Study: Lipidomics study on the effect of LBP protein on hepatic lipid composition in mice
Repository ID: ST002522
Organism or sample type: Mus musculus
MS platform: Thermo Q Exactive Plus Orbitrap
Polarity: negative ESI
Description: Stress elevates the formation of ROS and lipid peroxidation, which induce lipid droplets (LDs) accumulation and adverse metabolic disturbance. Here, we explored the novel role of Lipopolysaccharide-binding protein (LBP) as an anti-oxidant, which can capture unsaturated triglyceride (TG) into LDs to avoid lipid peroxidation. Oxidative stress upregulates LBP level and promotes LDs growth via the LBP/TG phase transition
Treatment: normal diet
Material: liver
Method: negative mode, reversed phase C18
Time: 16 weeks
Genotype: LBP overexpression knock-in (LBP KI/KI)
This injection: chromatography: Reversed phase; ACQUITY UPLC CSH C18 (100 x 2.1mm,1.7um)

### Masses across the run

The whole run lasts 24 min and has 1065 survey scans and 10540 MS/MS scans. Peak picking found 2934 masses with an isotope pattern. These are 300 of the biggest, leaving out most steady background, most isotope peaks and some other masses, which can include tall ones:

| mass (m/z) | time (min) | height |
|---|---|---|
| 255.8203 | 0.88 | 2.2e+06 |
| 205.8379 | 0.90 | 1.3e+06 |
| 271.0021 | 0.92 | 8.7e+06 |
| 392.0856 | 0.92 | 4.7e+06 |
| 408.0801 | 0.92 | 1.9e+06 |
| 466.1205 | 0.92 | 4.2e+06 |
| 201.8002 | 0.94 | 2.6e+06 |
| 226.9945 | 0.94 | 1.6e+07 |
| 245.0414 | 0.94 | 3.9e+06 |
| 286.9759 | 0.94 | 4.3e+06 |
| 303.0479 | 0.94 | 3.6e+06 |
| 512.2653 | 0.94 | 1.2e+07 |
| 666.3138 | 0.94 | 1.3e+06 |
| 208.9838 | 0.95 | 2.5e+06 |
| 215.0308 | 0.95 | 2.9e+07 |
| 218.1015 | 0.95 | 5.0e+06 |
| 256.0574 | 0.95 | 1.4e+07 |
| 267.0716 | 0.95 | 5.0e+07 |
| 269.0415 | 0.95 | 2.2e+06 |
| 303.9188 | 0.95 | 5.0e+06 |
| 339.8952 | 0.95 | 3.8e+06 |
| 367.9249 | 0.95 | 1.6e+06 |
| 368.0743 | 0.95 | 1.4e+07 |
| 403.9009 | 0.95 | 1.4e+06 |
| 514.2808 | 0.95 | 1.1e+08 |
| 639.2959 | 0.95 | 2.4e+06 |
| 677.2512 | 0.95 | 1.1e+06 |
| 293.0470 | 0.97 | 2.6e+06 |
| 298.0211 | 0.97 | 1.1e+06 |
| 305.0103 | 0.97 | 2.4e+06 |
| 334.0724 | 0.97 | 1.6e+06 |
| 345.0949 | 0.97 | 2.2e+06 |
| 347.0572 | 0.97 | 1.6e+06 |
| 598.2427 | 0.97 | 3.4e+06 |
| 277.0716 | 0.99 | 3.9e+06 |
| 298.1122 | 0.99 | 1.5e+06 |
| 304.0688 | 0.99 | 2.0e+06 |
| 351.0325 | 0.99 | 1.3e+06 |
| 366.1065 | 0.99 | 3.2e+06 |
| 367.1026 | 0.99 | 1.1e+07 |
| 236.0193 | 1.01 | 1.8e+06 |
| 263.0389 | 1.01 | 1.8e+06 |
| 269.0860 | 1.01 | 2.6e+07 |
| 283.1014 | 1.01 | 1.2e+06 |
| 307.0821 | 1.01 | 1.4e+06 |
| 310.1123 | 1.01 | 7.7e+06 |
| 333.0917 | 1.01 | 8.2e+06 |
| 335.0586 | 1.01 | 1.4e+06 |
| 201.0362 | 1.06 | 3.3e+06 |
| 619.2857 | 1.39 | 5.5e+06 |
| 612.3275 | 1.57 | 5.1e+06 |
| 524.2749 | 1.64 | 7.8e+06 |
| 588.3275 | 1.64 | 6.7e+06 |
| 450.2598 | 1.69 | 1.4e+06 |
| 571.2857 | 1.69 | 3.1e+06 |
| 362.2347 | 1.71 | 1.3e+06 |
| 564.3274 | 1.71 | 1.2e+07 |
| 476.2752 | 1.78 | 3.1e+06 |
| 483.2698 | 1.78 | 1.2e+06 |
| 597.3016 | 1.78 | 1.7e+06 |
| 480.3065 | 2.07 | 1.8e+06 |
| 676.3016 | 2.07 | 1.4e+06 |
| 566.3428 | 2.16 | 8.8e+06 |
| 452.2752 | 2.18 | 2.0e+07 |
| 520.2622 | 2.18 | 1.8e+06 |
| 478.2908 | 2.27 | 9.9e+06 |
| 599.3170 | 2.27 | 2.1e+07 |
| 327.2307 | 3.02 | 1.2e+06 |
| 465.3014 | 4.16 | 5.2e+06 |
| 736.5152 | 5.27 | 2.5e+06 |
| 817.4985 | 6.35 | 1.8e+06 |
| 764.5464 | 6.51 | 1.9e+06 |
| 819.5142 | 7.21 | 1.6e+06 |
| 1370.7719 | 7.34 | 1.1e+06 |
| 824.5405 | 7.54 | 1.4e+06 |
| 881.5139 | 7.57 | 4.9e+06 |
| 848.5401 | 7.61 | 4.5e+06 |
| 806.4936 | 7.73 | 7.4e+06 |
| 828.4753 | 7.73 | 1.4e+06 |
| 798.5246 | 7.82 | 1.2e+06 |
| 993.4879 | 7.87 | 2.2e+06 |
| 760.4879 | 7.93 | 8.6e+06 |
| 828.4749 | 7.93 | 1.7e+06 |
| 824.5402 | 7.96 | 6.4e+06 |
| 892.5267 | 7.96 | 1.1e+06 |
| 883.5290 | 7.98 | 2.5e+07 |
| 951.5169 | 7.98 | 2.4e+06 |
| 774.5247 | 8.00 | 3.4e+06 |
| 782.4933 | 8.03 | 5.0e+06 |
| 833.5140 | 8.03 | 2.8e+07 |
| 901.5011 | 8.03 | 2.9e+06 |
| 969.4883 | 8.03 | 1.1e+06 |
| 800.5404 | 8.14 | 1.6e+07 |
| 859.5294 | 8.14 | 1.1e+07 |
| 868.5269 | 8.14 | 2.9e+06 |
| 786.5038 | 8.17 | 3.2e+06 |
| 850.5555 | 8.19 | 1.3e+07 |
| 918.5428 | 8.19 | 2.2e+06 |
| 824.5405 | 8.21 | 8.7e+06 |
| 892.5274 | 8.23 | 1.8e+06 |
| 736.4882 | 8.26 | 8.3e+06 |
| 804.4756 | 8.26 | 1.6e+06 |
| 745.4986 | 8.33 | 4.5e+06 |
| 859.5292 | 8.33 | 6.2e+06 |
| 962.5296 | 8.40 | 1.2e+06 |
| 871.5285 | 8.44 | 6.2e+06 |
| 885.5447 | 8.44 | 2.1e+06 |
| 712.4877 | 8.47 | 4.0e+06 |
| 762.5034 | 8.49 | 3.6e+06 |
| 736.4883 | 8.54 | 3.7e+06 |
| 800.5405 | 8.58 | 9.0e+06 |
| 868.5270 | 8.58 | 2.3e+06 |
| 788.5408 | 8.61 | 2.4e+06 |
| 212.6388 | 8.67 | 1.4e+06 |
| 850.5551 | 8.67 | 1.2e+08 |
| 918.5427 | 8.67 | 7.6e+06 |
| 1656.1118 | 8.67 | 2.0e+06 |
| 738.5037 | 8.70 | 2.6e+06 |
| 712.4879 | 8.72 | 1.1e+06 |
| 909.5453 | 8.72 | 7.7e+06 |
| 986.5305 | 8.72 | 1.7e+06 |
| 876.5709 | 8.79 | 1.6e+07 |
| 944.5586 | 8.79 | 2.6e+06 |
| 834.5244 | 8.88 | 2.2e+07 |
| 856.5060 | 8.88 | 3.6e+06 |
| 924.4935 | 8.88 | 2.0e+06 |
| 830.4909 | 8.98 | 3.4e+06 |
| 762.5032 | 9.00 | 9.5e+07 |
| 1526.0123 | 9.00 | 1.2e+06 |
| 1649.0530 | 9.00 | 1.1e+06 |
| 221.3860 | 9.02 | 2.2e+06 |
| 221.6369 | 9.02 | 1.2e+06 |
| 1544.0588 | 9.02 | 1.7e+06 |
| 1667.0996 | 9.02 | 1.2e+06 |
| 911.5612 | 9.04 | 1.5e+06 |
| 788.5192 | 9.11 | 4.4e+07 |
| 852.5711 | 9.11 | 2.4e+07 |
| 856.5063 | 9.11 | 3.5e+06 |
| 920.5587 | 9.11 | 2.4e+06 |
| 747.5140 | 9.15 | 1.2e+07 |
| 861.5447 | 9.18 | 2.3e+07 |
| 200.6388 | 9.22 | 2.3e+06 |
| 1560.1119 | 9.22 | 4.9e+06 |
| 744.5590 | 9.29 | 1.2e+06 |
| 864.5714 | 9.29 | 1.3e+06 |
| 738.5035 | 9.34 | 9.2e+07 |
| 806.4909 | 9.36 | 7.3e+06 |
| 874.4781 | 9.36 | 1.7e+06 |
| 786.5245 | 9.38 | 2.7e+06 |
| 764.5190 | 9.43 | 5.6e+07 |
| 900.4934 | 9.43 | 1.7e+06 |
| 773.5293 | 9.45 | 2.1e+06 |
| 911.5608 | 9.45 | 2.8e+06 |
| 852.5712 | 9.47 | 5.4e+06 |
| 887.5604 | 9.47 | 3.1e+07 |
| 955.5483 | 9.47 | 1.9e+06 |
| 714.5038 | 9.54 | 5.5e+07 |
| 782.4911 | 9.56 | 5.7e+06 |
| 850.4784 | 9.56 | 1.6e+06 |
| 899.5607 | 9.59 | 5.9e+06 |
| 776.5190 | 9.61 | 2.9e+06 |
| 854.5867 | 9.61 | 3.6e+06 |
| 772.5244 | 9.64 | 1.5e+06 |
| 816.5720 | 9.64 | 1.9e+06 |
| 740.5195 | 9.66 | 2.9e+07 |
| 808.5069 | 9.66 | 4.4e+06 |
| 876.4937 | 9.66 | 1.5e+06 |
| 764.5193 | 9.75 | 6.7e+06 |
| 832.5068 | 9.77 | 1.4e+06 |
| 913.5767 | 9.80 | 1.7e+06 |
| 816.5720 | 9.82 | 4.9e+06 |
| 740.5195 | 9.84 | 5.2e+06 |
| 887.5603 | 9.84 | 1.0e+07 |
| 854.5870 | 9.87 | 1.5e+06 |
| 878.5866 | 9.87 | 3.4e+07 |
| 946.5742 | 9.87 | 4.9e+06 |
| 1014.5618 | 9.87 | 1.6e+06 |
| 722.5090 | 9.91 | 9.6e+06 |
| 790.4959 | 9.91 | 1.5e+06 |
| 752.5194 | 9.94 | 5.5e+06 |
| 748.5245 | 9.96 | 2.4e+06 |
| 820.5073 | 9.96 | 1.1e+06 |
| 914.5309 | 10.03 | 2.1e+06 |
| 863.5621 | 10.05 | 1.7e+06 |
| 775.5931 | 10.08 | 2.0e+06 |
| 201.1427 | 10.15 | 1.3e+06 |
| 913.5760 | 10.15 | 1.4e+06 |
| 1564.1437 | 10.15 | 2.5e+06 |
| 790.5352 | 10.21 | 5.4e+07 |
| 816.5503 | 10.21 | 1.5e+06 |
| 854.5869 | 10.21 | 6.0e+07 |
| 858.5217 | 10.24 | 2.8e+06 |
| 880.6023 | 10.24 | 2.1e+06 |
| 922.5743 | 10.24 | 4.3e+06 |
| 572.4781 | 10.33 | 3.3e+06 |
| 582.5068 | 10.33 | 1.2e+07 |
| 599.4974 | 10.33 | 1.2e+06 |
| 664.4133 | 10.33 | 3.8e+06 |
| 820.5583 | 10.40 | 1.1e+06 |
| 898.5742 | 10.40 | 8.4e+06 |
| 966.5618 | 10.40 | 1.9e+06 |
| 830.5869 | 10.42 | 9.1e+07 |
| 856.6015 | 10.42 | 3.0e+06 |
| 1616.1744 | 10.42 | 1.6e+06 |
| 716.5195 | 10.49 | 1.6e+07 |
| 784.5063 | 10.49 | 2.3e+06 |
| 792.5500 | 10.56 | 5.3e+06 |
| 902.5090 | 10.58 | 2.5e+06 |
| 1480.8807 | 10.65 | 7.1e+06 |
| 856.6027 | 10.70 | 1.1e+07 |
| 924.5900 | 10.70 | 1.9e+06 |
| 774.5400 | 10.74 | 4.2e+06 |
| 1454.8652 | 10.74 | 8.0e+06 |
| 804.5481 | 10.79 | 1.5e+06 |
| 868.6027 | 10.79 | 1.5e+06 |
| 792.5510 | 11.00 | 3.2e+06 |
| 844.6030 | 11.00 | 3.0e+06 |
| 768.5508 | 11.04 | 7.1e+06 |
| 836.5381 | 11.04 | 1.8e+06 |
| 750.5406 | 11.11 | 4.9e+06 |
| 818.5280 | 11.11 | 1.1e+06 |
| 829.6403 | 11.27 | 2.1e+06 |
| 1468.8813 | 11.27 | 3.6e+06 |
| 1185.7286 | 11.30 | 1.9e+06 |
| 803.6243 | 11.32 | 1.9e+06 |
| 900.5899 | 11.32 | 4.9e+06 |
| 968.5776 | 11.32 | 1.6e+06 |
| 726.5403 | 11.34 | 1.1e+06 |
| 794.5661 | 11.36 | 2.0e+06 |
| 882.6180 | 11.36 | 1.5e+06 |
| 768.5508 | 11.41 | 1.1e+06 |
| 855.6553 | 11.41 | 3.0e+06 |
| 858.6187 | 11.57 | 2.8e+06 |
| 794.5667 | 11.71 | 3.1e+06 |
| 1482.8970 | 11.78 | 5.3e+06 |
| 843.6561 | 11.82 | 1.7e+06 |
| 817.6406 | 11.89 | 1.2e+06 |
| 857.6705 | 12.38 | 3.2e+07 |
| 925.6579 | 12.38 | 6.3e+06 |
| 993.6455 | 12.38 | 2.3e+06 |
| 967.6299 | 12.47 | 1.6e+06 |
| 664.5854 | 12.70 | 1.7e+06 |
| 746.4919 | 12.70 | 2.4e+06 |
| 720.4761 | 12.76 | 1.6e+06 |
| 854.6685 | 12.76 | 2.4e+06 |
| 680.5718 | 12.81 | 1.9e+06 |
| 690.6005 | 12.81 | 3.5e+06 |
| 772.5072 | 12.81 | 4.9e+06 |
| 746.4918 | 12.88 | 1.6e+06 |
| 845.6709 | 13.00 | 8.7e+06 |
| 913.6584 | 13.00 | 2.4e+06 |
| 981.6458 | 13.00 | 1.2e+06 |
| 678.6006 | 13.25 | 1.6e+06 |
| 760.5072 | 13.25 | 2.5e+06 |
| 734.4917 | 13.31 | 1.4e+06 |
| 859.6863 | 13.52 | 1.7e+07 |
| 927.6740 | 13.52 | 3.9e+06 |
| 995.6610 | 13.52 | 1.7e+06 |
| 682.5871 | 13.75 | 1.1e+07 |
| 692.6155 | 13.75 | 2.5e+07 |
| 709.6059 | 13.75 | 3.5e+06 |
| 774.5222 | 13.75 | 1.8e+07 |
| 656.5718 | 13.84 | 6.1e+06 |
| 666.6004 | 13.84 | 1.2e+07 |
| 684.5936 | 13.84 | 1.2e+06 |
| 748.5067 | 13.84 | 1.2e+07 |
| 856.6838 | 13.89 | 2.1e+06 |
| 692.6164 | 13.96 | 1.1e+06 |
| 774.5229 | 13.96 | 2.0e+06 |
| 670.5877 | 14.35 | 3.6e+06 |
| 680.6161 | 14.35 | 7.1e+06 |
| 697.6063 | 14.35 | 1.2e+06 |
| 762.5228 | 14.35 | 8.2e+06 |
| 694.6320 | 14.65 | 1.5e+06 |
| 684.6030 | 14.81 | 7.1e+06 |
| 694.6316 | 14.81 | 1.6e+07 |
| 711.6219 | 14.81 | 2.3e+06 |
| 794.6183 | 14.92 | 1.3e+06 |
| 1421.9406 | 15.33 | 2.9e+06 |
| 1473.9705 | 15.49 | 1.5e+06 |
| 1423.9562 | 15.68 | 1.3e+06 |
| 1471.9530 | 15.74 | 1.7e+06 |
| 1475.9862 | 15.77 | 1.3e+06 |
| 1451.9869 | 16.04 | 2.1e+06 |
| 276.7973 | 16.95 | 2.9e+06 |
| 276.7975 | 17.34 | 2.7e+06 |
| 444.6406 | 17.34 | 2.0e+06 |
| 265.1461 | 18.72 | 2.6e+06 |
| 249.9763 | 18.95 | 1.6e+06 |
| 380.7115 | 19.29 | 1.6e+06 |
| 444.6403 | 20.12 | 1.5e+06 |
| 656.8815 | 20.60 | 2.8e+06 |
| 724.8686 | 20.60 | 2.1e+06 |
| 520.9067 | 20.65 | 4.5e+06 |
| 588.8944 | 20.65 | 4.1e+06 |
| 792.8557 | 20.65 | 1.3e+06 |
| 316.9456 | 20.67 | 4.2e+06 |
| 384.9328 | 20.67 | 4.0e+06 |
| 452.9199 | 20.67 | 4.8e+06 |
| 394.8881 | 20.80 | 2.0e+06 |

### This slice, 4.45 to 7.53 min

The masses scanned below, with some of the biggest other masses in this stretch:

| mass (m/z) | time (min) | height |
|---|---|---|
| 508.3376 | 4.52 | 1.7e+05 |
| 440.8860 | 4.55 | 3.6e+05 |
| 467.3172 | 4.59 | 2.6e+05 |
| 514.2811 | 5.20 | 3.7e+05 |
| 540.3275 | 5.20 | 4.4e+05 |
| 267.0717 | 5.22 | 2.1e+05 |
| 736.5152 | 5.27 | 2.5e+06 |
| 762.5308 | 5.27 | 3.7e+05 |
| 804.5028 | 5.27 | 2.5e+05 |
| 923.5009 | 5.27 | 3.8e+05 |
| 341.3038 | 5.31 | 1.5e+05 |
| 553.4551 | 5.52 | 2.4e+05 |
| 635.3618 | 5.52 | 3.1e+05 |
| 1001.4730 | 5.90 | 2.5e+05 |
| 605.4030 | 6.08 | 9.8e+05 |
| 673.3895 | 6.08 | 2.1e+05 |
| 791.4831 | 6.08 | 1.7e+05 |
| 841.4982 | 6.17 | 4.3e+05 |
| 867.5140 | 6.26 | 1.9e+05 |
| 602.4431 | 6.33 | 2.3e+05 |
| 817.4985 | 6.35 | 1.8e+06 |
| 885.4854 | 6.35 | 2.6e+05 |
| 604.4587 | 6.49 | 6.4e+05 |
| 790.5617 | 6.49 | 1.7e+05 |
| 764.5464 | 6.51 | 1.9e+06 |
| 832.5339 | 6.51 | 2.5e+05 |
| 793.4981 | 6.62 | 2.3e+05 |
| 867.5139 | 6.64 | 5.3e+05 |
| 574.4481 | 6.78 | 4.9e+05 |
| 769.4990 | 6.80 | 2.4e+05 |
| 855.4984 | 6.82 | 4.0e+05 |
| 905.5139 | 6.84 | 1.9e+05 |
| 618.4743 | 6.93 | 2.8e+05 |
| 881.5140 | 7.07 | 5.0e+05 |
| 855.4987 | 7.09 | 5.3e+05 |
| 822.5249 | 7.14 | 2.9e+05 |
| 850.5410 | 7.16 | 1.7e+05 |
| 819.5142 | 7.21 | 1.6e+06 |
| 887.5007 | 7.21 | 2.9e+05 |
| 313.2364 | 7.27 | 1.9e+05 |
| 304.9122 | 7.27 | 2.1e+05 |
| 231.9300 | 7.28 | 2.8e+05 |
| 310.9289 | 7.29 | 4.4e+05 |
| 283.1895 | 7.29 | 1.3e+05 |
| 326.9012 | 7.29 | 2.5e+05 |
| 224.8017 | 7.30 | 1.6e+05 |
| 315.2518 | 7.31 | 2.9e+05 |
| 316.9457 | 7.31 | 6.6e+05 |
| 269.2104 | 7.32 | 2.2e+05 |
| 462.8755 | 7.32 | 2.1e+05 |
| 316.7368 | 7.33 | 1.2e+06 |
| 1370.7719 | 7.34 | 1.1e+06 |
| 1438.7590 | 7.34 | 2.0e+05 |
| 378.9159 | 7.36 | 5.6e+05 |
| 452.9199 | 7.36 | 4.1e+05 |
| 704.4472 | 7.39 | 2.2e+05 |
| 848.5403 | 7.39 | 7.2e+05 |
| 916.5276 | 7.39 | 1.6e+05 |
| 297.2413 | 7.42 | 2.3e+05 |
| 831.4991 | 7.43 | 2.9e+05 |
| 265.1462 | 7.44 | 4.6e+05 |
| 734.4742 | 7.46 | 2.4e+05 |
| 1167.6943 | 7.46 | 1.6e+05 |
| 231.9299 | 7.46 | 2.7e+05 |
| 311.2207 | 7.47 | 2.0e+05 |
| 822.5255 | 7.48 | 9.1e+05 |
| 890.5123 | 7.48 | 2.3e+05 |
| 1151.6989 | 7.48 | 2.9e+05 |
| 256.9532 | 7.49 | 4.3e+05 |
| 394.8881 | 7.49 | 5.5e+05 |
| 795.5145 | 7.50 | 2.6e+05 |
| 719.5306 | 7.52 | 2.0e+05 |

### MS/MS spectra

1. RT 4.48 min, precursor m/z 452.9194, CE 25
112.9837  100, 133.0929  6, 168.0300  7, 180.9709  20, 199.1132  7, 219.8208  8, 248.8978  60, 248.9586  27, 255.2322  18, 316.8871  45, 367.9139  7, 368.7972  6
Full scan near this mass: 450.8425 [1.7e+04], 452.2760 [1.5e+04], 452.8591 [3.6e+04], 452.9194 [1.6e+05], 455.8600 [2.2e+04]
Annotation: Reads as inorganic or metal-containing ion.

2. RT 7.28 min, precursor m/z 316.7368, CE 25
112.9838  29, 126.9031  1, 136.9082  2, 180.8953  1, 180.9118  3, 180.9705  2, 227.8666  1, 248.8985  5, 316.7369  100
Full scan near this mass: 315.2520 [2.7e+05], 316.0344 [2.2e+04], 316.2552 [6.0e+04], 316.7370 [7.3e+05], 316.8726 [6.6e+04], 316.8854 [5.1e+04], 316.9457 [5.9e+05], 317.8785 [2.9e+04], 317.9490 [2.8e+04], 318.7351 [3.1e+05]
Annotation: Reads as inorganic or metal-containing ion. The spectrum may be mixed.

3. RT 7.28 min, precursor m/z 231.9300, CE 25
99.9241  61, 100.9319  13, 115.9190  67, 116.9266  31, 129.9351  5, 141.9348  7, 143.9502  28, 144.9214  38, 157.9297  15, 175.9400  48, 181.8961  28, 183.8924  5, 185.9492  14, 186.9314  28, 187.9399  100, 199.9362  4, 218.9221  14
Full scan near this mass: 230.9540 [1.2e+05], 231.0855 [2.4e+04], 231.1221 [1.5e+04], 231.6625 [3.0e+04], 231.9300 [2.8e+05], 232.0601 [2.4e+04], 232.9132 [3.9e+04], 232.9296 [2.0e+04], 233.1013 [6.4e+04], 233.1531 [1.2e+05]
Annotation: Reads as inorganic or metal-containing ion.

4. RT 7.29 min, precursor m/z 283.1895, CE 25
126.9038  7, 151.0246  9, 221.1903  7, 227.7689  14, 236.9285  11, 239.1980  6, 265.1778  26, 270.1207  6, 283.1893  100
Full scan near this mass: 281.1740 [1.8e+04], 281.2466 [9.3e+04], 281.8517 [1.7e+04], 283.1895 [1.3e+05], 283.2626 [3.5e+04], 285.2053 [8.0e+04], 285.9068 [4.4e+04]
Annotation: Composition C16H27O4-; not identified further. A better scan would help confirm this.

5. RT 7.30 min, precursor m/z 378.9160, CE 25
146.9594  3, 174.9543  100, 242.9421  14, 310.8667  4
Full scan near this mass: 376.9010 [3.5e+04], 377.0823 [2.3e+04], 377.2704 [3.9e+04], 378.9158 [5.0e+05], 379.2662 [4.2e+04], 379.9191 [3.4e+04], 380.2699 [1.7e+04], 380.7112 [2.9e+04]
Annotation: Reads as inorganic or metal-containing ion.

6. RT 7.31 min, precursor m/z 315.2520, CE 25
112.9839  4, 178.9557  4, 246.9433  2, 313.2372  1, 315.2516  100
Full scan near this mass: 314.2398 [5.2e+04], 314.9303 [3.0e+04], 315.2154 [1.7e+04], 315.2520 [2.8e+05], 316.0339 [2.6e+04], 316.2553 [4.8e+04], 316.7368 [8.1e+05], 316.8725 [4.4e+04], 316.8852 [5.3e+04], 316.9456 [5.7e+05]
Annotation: Composition C18H35O4-; not identified further. A better scan would help confirm this.

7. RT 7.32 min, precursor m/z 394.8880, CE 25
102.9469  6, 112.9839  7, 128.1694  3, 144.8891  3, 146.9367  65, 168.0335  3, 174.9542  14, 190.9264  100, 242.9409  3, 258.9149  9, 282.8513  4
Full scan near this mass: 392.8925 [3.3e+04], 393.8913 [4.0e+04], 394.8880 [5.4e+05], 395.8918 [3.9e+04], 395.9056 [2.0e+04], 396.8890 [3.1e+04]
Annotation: Reads as inorganic or metal-containing ion.

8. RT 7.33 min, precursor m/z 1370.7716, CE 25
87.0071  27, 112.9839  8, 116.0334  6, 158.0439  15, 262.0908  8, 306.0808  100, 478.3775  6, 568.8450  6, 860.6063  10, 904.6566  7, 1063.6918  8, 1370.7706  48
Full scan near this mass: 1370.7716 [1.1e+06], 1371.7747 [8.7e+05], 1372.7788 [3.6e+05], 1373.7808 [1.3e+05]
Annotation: Tentatively CCCCCCCCCCCCCC=CC(O)C(COC1OC(CO)C(OC2OC(CO)C(OC3OC(CO)C(O)C(O)C3NC(C)=O)C(OC3(C(=O)O)CC(O)C(NC(=O)CO)C(C(O)C(O)CO)O3)C2O)C(O)C1O)NC(=O)CCCCCCCCCCCCCCC or a related isomer (C65H117N3O27, [M-H]-). Likely class: Sphingolipids.
Ranked candidates for C65H117N3O27 [M-H]-: CCCCCCCCCCCCCC=CC(O)C(COC1OC(CO)C(OC2OC(CO)C(OC3OC(CO)C(O)C(O)C3NC(C)=O)C(OC3(C(=O)O)CC(O)C(NC(=O)CO)C(C(O)C(O)CO)O3)C2O)C(O)C1O)NC(=O)CCCCCCCCCCCCCCC: 43% | something else: 57%
Peak assignments: 1370.7706: C65H116N3O27- (precursor) | 1063.6918: C52H103O21- | 904.6566: C51H90N3O10- | 478.3775: C31H48N3O- | 306.0808: C11H16NO9- | 262.0908: C10H16NO7- | 158.0439: C6H8NO4-

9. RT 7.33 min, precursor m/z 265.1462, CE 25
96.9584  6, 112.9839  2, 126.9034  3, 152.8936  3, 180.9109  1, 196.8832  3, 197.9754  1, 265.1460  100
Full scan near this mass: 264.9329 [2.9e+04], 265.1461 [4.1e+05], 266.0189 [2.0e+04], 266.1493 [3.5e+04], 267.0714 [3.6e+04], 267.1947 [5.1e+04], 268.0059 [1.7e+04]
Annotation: Reads as inorganic or metal-containing ion.

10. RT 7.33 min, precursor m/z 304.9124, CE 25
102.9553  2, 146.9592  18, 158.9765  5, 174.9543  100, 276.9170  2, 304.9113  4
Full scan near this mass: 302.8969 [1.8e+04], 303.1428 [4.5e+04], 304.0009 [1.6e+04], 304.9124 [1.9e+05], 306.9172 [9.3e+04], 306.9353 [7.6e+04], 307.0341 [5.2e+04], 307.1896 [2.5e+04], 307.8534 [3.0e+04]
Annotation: Reads as inorganic or metal-containing ion. A better scan would help confirm this.

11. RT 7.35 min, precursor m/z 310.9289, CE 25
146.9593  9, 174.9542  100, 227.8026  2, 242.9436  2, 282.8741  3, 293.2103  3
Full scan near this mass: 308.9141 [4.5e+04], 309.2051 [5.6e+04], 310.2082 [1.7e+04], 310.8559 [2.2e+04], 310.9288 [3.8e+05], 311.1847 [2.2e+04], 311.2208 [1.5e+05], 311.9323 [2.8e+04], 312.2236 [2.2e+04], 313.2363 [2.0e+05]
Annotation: Reads as inorganic or metal-containing ion.

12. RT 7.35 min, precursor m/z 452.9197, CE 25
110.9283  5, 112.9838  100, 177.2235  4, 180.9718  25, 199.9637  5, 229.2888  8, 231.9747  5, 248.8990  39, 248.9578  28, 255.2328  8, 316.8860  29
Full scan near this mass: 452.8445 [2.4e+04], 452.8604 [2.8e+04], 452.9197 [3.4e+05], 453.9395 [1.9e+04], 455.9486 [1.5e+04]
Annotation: Reads as inorganic or metal-containing ion.

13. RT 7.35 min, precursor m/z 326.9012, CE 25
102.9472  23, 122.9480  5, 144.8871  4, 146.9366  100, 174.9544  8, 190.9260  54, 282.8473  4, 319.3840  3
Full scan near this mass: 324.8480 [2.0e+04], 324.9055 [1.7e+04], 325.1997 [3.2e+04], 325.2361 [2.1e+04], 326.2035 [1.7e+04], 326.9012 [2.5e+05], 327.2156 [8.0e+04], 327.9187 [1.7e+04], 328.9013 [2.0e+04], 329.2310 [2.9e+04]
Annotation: Reads as inorganic or metal-containing ion.

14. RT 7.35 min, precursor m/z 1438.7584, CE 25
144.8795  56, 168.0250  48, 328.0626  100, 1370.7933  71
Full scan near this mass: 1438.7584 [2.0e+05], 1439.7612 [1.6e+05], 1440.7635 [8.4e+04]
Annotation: Comes out with scan 8, and the two masses fit one molecule, C65H117N3O27, as [M-H]- there and [M-H+HCOONa]- here. The ion is then C66H117N3NaO29-.
Peak assignments: 328.0626: C11H15NNaO9-

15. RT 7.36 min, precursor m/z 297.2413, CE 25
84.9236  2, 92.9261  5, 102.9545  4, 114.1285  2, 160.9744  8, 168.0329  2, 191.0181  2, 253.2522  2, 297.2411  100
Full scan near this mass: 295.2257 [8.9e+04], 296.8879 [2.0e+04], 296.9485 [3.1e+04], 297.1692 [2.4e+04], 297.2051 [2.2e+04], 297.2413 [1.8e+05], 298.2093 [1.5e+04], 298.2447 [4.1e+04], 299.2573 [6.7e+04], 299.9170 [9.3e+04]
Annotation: Tentative composition C18H33O3-.

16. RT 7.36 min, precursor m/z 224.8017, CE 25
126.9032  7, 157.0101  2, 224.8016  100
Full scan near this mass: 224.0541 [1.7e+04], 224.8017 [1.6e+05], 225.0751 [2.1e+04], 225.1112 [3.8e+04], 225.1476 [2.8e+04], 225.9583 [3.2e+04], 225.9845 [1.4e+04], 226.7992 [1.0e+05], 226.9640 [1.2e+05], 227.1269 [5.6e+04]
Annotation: Reads as inorganic or metal-containing ion.

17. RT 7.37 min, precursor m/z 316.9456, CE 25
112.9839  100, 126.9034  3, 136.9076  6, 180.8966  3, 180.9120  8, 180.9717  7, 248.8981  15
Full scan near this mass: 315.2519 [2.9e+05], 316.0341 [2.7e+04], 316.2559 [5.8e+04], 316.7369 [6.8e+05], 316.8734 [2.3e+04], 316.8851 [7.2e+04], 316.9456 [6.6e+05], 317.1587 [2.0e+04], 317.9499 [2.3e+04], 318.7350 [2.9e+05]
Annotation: Reads as inorganic or metal-containing ion. The spectrum may be mixed.

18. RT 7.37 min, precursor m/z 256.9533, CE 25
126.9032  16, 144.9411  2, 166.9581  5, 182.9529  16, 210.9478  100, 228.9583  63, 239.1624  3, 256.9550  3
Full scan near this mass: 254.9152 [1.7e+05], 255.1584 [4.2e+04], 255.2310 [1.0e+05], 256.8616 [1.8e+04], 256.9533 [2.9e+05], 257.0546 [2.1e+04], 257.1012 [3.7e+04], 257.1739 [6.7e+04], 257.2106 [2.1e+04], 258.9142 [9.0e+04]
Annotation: Reads as inorganic or metal-containing ion.

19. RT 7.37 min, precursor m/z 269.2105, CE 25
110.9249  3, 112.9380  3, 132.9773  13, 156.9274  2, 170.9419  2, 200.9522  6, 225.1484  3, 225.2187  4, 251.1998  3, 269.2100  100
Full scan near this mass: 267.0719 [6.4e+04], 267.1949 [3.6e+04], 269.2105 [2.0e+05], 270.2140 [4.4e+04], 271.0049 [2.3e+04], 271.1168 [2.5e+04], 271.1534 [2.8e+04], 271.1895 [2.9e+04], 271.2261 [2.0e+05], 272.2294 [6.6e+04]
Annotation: Tentative composition C16H29O3-. A better scan would help confirm this.

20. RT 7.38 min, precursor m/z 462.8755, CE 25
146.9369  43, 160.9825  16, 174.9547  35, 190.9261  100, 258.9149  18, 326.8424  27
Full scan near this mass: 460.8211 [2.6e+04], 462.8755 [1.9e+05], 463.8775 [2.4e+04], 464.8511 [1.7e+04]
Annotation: Reads as inorganic or metal-containing ion.

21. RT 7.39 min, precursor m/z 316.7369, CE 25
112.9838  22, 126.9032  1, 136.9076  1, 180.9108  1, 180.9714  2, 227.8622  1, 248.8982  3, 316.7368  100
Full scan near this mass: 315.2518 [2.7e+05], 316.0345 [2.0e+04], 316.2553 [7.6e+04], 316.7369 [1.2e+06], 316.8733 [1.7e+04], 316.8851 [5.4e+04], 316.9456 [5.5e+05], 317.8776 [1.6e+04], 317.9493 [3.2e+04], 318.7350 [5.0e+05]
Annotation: Reads as inorganic or metal-containing ion.

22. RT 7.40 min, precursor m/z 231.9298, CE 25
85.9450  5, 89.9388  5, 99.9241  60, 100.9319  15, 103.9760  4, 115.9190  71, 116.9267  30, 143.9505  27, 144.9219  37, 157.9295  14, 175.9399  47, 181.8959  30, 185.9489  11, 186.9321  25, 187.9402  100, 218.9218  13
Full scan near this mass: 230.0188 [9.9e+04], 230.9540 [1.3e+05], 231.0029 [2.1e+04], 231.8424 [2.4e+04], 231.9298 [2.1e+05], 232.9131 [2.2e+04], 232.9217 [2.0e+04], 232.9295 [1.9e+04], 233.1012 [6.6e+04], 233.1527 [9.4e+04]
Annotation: Reads as inorganic or metal-containing ion.

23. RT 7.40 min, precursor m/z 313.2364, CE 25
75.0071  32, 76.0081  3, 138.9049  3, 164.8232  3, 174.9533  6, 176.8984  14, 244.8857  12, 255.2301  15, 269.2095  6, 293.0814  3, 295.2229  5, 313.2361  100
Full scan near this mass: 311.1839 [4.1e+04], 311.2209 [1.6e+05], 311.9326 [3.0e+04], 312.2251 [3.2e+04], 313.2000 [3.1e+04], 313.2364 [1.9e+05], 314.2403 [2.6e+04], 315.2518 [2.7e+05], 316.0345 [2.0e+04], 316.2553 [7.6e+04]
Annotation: Tentative composition C18H33O4-.

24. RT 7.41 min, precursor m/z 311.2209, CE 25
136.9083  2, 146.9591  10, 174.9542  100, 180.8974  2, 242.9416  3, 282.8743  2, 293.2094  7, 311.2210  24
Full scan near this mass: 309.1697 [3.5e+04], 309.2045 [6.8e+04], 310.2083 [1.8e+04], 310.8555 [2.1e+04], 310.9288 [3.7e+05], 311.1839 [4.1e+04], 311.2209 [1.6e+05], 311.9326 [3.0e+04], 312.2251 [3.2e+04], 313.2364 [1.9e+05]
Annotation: Tentative composition C18H31O4-. Some main peaks are unassigned, so the spectrum may be mixed. The spectrum may be mixed.

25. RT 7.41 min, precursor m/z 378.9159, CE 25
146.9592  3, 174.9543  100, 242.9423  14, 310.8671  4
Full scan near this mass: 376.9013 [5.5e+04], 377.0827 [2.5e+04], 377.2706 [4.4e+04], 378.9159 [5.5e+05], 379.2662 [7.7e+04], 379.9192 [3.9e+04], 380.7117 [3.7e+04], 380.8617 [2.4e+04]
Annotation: Reads as inorganic or metal-containing ion.

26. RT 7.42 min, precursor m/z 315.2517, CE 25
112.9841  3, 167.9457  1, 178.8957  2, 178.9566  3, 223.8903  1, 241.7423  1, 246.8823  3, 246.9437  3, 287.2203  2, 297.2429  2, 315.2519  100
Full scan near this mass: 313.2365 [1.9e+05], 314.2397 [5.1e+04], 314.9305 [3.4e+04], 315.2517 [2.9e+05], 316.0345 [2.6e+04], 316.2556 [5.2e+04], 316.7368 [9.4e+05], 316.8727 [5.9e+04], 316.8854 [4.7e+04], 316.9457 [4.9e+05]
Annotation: Composition C18H35O4-; not identified further. A better scan would help confirm this.

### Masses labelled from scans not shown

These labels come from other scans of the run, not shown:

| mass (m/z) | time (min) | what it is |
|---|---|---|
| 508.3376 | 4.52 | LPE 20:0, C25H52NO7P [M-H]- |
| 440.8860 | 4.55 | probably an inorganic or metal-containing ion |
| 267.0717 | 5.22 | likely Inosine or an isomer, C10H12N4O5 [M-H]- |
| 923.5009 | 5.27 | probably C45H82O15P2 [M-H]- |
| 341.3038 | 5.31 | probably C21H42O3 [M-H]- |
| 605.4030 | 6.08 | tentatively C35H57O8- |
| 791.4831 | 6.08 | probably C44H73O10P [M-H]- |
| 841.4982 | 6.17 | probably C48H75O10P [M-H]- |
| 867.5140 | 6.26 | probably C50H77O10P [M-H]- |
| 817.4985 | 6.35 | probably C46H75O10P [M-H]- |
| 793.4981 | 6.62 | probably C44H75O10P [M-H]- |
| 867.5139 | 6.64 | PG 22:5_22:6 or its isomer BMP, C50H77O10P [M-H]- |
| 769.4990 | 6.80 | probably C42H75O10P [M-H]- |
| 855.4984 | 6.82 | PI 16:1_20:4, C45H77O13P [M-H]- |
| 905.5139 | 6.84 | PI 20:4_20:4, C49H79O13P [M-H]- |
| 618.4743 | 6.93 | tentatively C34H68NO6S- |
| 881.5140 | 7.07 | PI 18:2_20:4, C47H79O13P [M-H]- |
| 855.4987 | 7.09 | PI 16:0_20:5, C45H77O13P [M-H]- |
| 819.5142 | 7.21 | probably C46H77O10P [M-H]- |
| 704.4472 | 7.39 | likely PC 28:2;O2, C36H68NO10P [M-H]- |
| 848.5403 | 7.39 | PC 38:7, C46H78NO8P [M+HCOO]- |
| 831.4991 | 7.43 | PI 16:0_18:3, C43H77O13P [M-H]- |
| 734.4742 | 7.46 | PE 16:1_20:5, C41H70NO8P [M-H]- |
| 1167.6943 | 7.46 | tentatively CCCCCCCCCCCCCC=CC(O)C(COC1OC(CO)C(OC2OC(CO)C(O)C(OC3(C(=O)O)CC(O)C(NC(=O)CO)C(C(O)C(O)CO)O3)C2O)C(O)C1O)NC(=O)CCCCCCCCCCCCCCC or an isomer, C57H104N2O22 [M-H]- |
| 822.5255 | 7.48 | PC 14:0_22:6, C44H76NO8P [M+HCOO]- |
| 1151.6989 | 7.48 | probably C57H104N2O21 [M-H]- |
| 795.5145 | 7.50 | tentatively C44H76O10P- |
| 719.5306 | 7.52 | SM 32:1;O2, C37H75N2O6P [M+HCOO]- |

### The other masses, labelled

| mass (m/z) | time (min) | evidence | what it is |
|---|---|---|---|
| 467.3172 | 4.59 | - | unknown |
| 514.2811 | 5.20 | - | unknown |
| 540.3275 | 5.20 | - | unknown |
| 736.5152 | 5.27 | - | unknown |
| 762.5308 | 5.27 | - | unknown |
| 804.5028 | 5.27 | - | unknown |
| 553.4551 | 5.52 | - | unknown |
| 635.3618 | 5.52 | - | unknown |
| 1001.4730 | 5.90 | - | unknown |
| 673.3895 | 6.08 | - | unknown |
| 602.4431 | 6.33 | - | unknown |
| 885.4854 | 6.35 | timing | probably [M-H+HCOONa]- of the molecule that gives 817.4985 (C46H75O10P) |
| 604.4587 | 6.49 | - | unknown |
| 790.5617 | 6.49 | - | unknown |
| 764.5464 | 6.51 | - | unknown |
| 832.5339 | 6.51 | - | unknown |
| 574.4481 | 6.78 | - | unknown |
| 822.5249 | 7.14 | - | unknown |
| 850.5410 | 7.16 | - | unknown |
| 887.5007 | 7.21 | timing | probably [M-H+HCOONa]- of the molecule that gives 819.5142 (C46H77O10P) |
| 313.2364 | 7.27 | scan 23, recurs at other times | tentatively C18H33O4- (perhaps background, or a peak's tail) |
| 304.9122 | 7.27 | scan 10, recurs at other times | probably an inorganic or metal-containing ion (perhaps background, or a peak's tail) |
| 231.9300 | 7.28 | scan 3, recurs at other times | probably an inorganic or metal-containing ion (perhaps background, or a peak's tail) |
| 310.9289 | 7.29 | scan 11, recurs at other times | probably an inorganic or metal-containing ion (perhaps background, or a peak's tail) |
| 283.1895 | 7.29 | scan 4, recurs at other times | probably C16H27O4- (perhaps background, or a peak's tail) |
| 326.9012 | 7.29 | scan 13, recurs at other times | probably an inorganic or metal-containing ion (perhaps background, or a peak's tail) |
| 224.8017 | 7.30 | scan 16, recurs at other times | probably an inorganic or metal-containing ion (perhaps background, or a peak's tail) |
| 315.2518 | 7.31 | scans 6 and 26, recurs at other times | probably C18H35O4- (perhaps background, or a peak's tail) |
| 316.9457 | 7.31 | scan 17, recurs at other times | probably an inorganic or metal-containing ion (perhaps background, or a peak's tail) |
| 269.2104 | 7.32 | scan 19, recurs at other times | tentatively C16H29O3- (perhaps background, or a peak's tail) |
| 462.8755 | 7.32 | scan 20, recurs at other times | probably an inorganic or metal-containing ion (perhaps background, or a peak's tail) |
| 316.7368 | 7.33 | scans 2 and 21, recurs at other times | probably an inorganic or metal-containing ion (perhaps background, or a peak's tail) |
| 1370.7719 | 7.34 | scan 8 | tentatively CCCCCCCCCCCCCC=CC(O)C(COC1OC(CO)C(OC2OC(CO)C(OC3OC(CO)C(O)C(O)C3NC(C)=O)C(OC3(C(=O)O)CC(O)C(NC(=O)CO)C(C(O)C(O)CO)O3)C2O)C(O)C1O)NC(=O)CCCCCCCCCCCCCCC or an isomer, C65H117N3O27 [M-H]- |
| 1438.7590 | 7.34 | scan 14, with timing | probably [M-H+HCOONa]- of the molecule that gives 1370.7719 (C65H117N3O27) |
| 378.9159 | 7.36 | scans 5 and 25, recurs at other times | probably an inorganic or metal-containing ion (perhaps background, or a peak's tail) |
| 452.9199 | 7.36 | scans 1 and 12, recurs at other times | probably an inorganic or metal-containing ion (perhaps background, or a peak's tail) |
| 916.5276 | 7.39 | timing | probably [M+HCOO+HCOONa]- of the molecule that gives 848.5403 (PC 38:7) |
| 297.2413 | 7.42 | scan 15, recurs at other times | tentatively C18H33O3- (perhaps background, or a peak's tail) |
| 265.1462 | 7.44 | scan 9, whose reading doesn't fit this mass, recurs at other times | unknown (perhaps background, or a peak's tail) |
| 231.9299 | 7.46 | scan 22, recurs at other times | probably an inorganic or metal-containing ion (perhaps background, or a peak's tail) |
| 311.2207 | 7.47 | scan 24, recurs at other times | tentatively C18H31O4- (the spectrum may be mixed) (perhaps background, or a peak's tail) |
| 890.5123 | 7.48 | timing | probably [M+HCOO+HCOONa]- of the molecule that gives 822.5255 (PC 14:0_22:6) |
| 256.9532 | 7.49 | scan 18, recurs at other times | probably an inorganic or metal-containing ion (perhaps background, or a peak's tail) |
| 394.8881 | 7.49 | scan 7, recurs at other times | probably an inorganic or metal-containing ion (perhaps background, or a peak's tail) |

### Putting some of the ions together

- At 6.35 min, 2 masses probably come from one molecule, C46H75O10P: 817.4985 [M-H]- and 885.4854 [M-H+HCOONa]-.
- At 7.21 min, 2 masses probably come from one molecule, C46H77O10P: 819.5142 [M-H]- and 887.5007 [M-H+HCOONa]-.
- At 7.34 min, 2 masses probably come from one molecule, tentatively CCCCCCCCCCCCCC=CC(O)C(COC1OC(CO)C(OC2OC(CO)C(OC3OC(CO)C(O)C(O)C3NC(C)=O)C(OC3(C(=O)O)CC(O)C(NC(=O)CO)C(C(O)C(O)CO)O3)C2O)C(O)C1O)NC(=O)CCCCCCCCCCCCCCC or an isomer (C65H117N3O27): 1370.7719 [M-H]- and 1438.7590 [M-H+HCOONa]-.
- At 7.39 min, 2 masses probably come from one molecule, PC 38:7 (C46H78NO8P): 848.5403 [M+HCOO]- and 916.5276 [M+HCOO+HCOONa]-.
- At 7.48 min, 2 masses probably come from one molecule, PC 14:0_22:6 (C44H76NO8P): 822.5255 [M+HCOO]- and 890.5123 [M+HCOO+HCOONa]-.